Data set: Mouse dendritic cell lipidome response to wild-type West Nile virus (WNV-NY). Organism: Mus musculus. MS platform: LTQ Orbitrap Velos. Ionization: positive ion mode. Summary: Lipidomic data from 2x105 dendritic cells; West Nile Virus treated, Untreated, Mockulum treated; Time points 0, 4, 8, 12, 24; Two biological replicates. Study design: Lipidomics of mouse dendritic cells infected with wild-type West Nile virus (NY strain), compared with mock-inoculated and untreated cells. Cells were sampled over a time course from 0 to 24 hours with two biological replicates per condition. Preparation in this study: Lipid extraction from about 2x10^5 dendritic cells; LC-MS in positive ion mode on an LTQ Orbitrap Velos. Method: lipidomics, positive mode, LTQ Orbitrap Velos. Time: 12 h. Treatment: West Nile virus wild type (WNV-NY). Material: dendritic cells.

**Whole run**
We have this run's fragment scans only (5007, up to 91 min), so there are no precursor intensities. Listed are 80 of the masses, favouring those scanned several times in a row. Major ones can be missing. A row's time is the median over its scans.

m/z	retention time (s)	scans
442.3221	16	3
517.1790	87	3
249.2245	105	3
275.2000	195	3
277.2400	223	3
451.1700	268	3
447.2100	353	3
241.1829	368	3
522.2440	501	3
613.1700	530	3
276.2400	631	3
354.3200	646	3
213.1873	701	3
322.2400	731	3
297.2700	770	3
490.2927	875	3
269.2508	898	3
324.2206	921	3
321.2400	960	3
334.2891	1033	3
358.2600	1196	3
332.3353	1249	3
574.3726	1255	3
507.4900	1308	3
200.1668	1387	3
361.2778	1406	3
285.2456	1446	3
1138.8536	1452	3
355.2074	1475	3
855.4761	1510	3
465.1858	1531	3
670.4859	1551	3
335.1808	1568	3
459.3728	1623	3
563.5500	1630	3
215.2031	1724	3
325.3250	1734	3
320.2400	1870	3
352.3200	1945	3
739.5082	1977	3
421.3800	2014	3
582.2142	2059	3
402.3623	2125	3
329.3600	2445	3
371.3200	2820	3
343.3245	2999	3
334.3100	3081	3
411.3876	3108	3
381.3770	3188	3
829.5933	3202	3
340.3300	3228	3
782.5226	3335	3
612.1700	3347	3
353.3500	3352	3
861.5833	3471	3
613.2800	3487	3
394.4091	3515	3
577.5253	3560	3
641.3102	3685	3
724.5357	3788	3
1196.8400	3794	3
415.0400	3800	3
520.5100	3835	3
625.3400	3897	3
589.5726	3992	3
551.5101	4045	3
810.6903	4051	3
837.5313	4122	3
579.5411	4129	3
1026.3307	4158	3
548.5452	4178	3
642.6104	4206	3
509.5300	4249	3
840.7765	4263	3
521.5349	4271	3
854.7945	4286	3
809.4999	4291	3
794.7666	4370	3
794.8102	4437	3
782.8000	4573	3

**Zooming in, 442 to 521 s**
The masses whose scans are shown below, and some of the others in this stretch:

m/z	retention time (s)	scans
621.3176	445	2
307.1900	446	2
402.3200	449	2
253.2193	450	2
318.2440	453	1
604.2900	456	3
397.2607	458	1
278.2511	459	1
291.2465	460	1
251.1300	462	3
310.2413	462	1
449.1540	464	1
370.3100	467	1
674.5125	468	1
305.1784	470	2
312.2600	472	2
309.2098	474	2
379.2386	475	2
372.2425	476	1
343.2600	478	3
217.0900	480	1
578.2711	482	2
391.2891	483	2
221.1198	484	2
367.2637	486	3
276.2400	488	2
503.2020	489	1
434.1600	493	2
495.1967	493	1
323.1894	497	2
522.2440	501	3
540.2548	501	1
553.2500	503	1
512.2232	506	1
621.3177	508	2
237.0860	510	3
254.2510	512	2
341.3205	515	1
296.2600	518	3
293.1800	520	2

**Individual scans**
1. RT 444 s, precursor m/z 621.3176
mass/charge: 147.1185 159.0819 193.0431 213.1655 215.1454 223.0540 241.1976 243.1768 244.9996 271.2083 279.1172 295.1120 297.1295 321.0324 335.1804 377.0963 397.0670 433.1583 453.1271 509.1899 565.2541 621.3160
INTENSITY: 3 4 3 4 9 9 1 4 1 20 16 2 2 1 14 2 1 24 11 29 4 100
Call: C33H51O7P2+; most likely C33H50O7P2 as [M+H]+. No structure assigned.
Peaks:
147.1185 C11H15+
159.0819 C11H11O+
213.1655 C16H21+
215.1454 C15H19O+
241.1976 C18H25+
243.1768 C17H23O+
271.2083 C19H27O+
377.0963 C15H23O7P2+
397.0670 C17H19O7P2+
433.1583 C19H31O7P2+ (loss of C14H20)
453.1271 C21H27O7P2+ (loss of C12H24)
509.1899 C25H35O7P2+ (loss of C8H16)
565.2541 C29H43O7P2+ (loss of C4H8)
621.3160 C33H51O7P2+ (precursor)

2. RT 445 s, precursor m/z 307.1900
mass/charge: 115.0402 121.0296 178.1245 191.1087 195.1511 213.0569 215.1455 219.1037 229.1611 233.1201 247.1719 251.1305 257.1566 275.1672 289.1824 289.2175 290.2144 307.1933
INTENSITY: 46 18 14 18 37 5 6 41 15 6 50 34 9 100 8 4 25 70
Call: Ion formula C18H27O4+; adduct and structure open.
Peaks:
115.0402 C5H7O3+ (loss of C13H20O)
121.0296 C7H5O2+ (loss of C11H22O2)
191.1087 C12H15O2+ (loss of C6H12O2)
215.1455 C15H19O+ (loss of C3H8O3)
219.1037 C13H15O3+ (loss of C5H12O)
229.1611 C16H21O+ (loss of C2H6O3)
233.1201 C14H17O3+ (loss of C4H10O)
247.1719 C16H23O2+ (loss of C2H4O2)
251.1305 C14H19O4+ (loss of C4H8)
257.1566 C17H21O2+
275.1672 C17H23O3+ (loss of CH4O)
289.1824 C18H25O3+ (loss of H2O)
307.1933 C18H27O4+ (precursor)

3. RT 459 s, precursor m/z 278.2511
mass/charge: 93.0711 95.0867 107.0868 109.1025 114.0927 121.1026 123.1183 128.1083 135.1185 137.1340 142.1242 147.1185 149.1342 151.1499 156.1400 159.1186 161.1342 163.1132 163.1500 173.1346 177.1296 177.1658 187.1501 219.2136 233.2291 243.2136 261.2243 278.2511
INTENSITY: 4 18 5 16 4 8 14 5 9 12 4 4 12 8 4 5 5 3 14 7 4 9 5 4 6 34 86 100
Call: Ion formula C18H32NO+; adduct and structure open.
Peaks:
93.0711 C7H9+ (loss of C11H23NO)
95.0867 C7H11+ (loss of C11H21NO)
107.0868 C8H11+ (loss of C10H21NO)
109.1025 C8H13+ (loss of C10H19NO)
114.0927 C6H12NO+ (loss of C12H20)
121.1026 C9H13+ (loss of C9H19NO)
123.1183 C9H15+ (loss of C9H17NO)
128.1083 C7H14NO+ (loss of C11H18)
135.1185 C10H15+ (loss of C8H17NO)
137.1340 C10H17+ (loss of C8H15NO)
142.1242 C8H16NO+ (loss of C10H16)
147.1185 C11H15+ (loss of C7H17NO)
149.1342 C11H17+ (loss of C7H15NO)
151.1499 C11H19+ (loss of C7H13NO)
156.1400 C9H18NO+ (loss of C9H14)
161.1342 C12H17+ (loss of C6H15NO)
163.1132 C11H15O+ (loss of C7H17N)
163.1500 C12H19+ (loss of C6H13NO)
177.1296 C12H17O+ (loss of C6H15N)
177.1658 C13H21+ (loss of C5H11NO)
219.2136 C16H27+ (loss of C2H5NO)
233.2291 C17H29+ (loss of CH3NO)
243.2136 C18H27+ (loss of H2O + NH3)
261.2243 C18H29O+ (loss of NH3)
278.2511 C18H32NO+ (precursor)

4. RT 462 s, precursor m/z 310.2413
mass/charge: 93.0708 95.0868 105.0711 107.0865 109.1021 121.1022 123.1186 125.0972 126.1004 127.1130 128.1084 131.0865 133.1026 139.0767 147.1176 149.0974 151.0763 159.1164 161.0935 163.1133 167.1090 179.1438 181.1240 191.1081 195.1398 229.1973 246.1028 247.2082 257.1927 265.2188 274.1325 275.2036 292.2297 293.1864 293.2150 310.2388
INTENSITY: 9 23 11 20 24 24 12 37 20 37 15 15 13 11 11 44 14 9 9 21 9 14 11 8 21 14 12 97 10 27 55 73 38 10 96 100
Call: Ion formula C18H32NO3+; adduct and structure open.
Peaks:
93.0708 C7H9+
95.0868 C7H11+
105.0711 C8H9+
107.0865 C8H11+
109.1021 C8H13+
121.1022 C9H13+ (loss of C9H19NO3)
123.1186 C9H15+ (loss of C9H17NO3)
125.0972 C8H13O+ (loss of C10H19NO2)
127.1130 C8H15O+ (loss of C10H17NO2)
128.1084 C7H14NO+ (loss of C11H18O2)
131.0865 C10H11+
133.1026 C10H13+ (loss of C8H19NO3)
139.0767 C8H11O2+ (loss of C10H21NO)
147.1176 C11H15+ (loss of C7H17NO3)
149.0974 C10H13O+ (loss of C8H19NO2)
151.0763 C9H11O2+ (loss of C9H21NO)
163.1133 C11H15O+ (loss of C7H17NO2)
167.1090 C10H15O2+ (loss of C8H17NO)
179.1438 C12H19O+ (loss of C6H13NO2)
181.1240 C11H17O2+ (loss of C7H15NO)
195.1398 C12H19O2+ (loss of C6H13NO)
229.1973 C17H25+
247.2082 C17H27O+ (loss of CH5NO2)
257.1927 C18H25O+ (loss of 2 H2O + NH3)
265.2188 C17H29O2+ (loss of CH3NO)
275.2036 C18H27O2+ (loss of H2O + NH3)
292.2297 C18H30NO2+ (loss of H2O)
293.2150 C18H29O3+ (loss of NH3)
310.2388 C18H32NO3+ (precursor)

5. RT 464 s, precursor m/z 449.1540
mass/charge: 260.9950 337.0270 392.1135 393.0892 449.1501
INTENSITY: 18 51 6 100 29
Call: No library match. Tentative formulas, best first: C16H25N4O11+ 0.12; C22H27Cl2N4O2+ 0.08. Mass differences fit C4H8 to 393.0892.

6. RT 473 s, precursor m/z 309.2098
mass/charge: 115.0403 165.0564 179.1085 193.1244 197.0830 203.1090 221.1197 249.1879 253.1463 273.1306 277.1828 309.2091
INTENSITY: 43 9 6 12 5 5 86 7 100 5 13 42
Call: C18H29O4+; most likely C18H28O4 as [M+H]+. No structure assigned.
Peaks:
115.0403 C5H7O3+ (loss of C13H22O)
165.0564 C9H9O3+ (loss of C9H20O)
179.1085 C11H15O2+ (loss of C7H14O2)
193.1244 C12H17O2+ (loss of C6H12O2)
197.0830 C10H13O4+ (loss of C8H16)
221.1197 C13H17O3+ (loss of C5H12O)
249.1879 C16H25O2+ (loss of C2H4O2)
253.1463 C14H21O4+ (loss of C4H8)
277.1828 C17H25O3+ (loss of CH4O)
309.2091 C18H29O4+ (precursor)

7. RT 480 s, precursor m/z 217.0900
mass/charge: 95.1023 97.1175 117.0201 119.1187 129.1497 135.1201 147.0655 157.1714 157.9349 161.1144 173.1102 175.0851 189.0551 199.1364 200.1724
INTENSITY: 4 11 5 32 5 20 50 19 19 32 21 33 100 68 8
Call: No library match. No formula scored well. Low-mass fragments fit 135.1201 C10H15+.

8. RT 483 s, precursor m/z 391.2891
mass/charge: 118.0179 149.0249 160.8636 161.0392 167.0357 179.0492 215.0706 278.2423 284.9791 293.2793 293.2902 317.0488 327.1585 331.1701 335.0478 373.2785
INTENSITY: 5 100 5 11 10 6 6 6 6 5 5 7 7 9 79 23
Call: Ion formula C24H39O4+; adduct and structure open. Class: Benzene and substituted derivatives.
Peaks:
149.0249 C8H5O3+
167.0357 C8H7O4+
293.2902 C20H37O+ (loss of C4H2O3)
373.2785 C24H37O3+ (loss of H2O)

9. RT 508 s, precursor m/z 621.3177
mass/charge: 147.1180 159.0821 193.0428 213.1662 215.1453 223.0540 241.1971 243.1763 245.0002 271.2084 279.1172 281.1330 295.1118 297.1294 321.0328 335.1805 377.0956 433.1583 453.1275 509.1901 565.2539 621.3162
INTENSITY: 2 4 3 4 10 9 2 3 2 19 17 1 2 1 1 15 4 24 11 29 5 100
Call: C33H51O7P2+; most likely C33H50O7P2 as [M+H]+. No structure assigned. Class: Benzene and substituted derivatives.
Peaks:
147.1180 C11H15+
159.0821 C11H11O+
213.1662 C16H21+
215.1453 C15H19O+
241.1971 C18H25+
243.1763 C17H23O+
271.2084 C19H27O+
377.0956 C15H23O7P2+
433.1583 C19H31O7P2+ (loss of C14H20)
453.1275 C21H27O7P2+ (loss of C12H24)
509.1901 C25H35O7P2+ (loss of C8H16)
565.2539 C29H43O7P2+ (loss of C4H8)
621.3162 C33H51O7P2+ (precursor)

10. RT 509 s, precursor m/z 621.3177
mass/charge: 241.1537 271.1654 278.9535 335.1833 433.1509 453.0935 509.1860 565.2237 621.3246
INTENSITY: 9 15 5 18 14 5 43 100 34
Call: Ion formula C33H51O7P2+; adduct and structure open. This scan alone may not settle the call.

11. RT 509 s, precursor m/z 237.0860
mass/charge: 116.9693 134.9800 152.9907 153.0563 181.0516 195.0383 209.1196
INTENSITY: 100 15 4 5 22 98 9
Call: Probably not a sample metabolite as such: calcium adduct ion, CaC8H21O3S+.

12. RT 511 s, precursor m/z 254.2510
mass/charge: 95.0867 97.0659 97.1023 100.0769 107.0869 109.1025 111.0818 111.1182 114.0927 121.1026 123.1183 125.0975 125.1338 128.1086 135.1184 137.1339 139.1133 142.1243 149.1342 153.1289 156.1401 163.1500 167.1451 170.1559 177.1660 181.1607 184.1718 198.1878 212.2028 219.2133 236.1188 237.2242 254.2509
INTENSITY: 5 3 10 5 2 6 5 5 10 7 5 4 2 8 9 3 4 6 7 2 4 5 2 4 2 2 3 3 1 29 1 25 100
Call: C16H32NO+; most likely C16H31NO as [M+H]+. No structure assigned. Class: Fatty Acyls.
Peaks:
95.0867 C7H11+ (loss of C9H21NO)
97.0659 C6H9O+ (loss of C10H23N)
97.1023 C7H13+ (loss of C9H19NO)
100.0769 C5H10NO+ (loss of C11H22)
107.0869 C8H11+
109.1025 C8H13+ (loss of C8H19NO)
111.0818 C7H11O+ (loss of C9H21N)
111.1182 C8H15+ (loss of C8H17NO)
114.0927 C6H12NO+ (loss of C10H20)
121.1026 C9H13+
123.1183 C9H15+ (loss of C7H17NO)
125.0975 C8H13O+ (loss of C8H19N)
125.1338 C9H17+ (loss of C7H15NO)
128.1086 C7H14NO+ (loss of C9H18)
135.1184 C10H15+
137.1339 C10H17+ (loss of C6H15NO)
139.1133 C9H15O+ (loss of C7H17N)
142.1243 C8H16NO+ (loss of C8H16)
153.1289 C10H17O+ (loss of C6H15N)
156.1401 C9H18NO+ (loss of C7H14)
167.1451 C11H19O+ (loss of C5H13N)
170.1559 C10H20NO+ (loss of C6H12)
177.1660 C13H21+
181.1607 C12H21O+ (loss of C4H11N)
184.1718 C11H22NO+ (loss of C5H10)
198.1878 C12H24NO+ (loss of C4H8)
212.2028 C13H26NO+ (loss of C3H6)
219.2133 C16H27+ (loss of H2O + NH3)
237.2242 C16H29O+ (loss of NH3)
254.2509 C16H32NO+ (precursor)

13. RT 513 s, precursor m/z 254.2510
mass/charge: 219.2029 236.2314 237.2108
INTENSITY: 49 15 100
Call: Ion formula C16H32NO+; adduct and structure open. This scan alone may not settle the call.

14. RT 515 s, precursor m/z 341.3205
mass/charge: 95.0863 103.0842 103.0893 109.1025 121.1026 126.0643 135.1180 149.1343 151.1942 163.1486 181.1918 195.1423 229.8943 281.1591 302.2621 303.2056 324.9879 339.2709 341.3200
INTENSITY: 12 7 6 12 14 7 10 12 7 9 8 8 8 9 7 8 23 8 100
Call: Best ion formula, uncertain: C20H41N2O2+. This spectrum alone may not be enough to confirm it.

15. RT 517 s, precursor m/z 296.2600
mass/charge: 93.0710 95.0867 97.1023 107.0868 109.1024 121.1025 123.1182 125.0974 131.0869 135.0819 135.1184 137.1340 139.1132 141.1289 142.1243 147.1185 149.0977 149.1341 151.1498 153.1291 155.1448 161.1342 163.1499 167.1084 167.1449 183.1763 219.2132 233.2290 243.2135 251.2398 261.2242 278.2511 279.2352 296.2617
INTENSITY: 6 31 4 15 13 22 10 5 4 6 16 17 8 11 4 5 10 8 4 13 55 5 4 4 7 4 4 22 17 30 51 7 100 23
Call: Ion formula C18H34NO2+; adduct and structure open.
Peaks:
93.0710 C7H9+
95.0867 C7H11+
97.1023 C7H13+ (loss of C11H21NO2)
107.0868 C8H11+ (loss of C10H23NO2)
109.1024 C8H13+ (loss of C10H21NO2)
121.1025 C9H13+ (loss of C9H21NO2)
123.1182 C9H15+ (loss of C9H19NO2)
125.0974 C8H13O+ (loss of C10H21NO)
131.0869 C10H11+
135.0819 C9H11O+
135.1184 C10H15+ (loss of C8H19NO2)
137.1340 C10H17+ (loss of C8H17NO2)
139.1132 C9H15O+ (loss of C9H19NO)
141.1289 C9H17O+ (loss of C9H17NO)
142.1243 C8H16NO+ (loss of C10H18O)
147.1185 C11H15+
149.0977 C10H13O+
149.1341 C11H17+ (loss of C7H17NO2)
151.1498 C11H19+ (loss of C7H15NO2)
153.1291 C10H17O+ (loss of C8H17NO)
155.1448 C10H19O+ (loss of C8H15NO)
161.1342 C12H17+
163.1499 C12H19+ (loss of C6H15NO2)
167.1084 C10H15O2+ (loss of C8H19N)
167.1449 C11H19O+ (loss of C7H15NO)
183.1763 C12H23O+ (loss of C6H11NO)
219.2132 C16H27+ (loss of C2H7NO2)
233.2290 C17H29+ (loss of CH5NO2)
243.2135 C18H27+ (loss of 2 H2O + NH3)
251.2398 C17H31O+ (loss of CH3NO)
261.2242 C18H29O+ (loss of H2O + NH3)
278.2511 C18H32NO+ (loss of H2O)
279.2352 C18H31O2+ (loss of NH3)
296.2617 C18H34NO2+ (precursor)

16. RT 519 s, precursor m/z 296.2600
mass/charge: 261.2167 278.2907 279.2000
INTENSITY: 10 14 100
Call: Ion formula C18H34NO2+; adduct and structure open. This scan alone may not settle the call. Much of the strong signal is not assigned to this ion.

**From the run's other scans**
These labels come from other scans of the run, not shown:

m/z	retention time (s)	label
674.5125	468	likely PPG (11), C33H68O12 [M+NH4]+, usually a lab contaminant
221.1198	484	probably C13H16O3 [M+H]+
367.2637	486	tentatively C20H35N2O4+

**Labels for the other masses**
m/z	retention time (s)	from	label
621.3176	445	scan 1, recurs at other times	probably C33H50O7P2 [M+H]+ (perhaps background, or a peak's tail)
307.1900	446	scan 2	C18H27O4+
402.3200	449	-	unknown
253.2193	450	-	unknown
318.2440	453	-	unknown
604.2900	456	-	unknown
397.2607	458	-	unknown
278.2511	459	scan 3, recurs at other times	C18H32NO+ (perhaps background, or a peak's tail)
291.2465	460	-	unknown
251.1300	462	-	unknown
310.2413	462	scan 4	C18H32NO3+
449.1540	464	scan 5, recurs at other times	unknown (perhaps background, or a peak's tail)
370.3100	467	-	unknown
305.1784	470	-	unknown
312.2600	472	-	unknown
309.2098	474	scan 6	probably C18H28O4 [M+H]+
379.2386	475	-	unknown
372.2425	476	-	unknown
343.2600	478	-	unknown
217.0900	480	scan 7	unknown
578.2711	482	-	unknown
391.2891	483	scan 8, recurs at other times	C24H39O4+ (perhaps background, or a peak's tail)
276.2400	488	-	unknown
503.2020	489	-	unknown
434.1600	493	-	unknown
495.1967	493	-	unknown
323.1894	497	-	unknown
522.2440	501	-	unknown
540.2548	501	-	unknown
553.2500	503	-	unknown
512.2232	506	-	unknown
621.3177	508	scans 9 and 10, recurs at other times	probably C33H50O7P2 [M+H]+ (perhaps background, or a peak's tail)
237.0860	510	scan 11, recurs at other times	probably a calcium adduct ion (perhaps background, or a peak's tail)
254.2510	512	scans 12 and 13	probably C16H31NO [M+H]+
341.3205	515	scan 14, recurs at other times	tentatively C20H41N2O2+ (perhaps background, or a peak's tail)
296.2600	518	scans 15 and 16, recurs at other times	C18H34NO2+ (perhaps background, or a peak's tail)
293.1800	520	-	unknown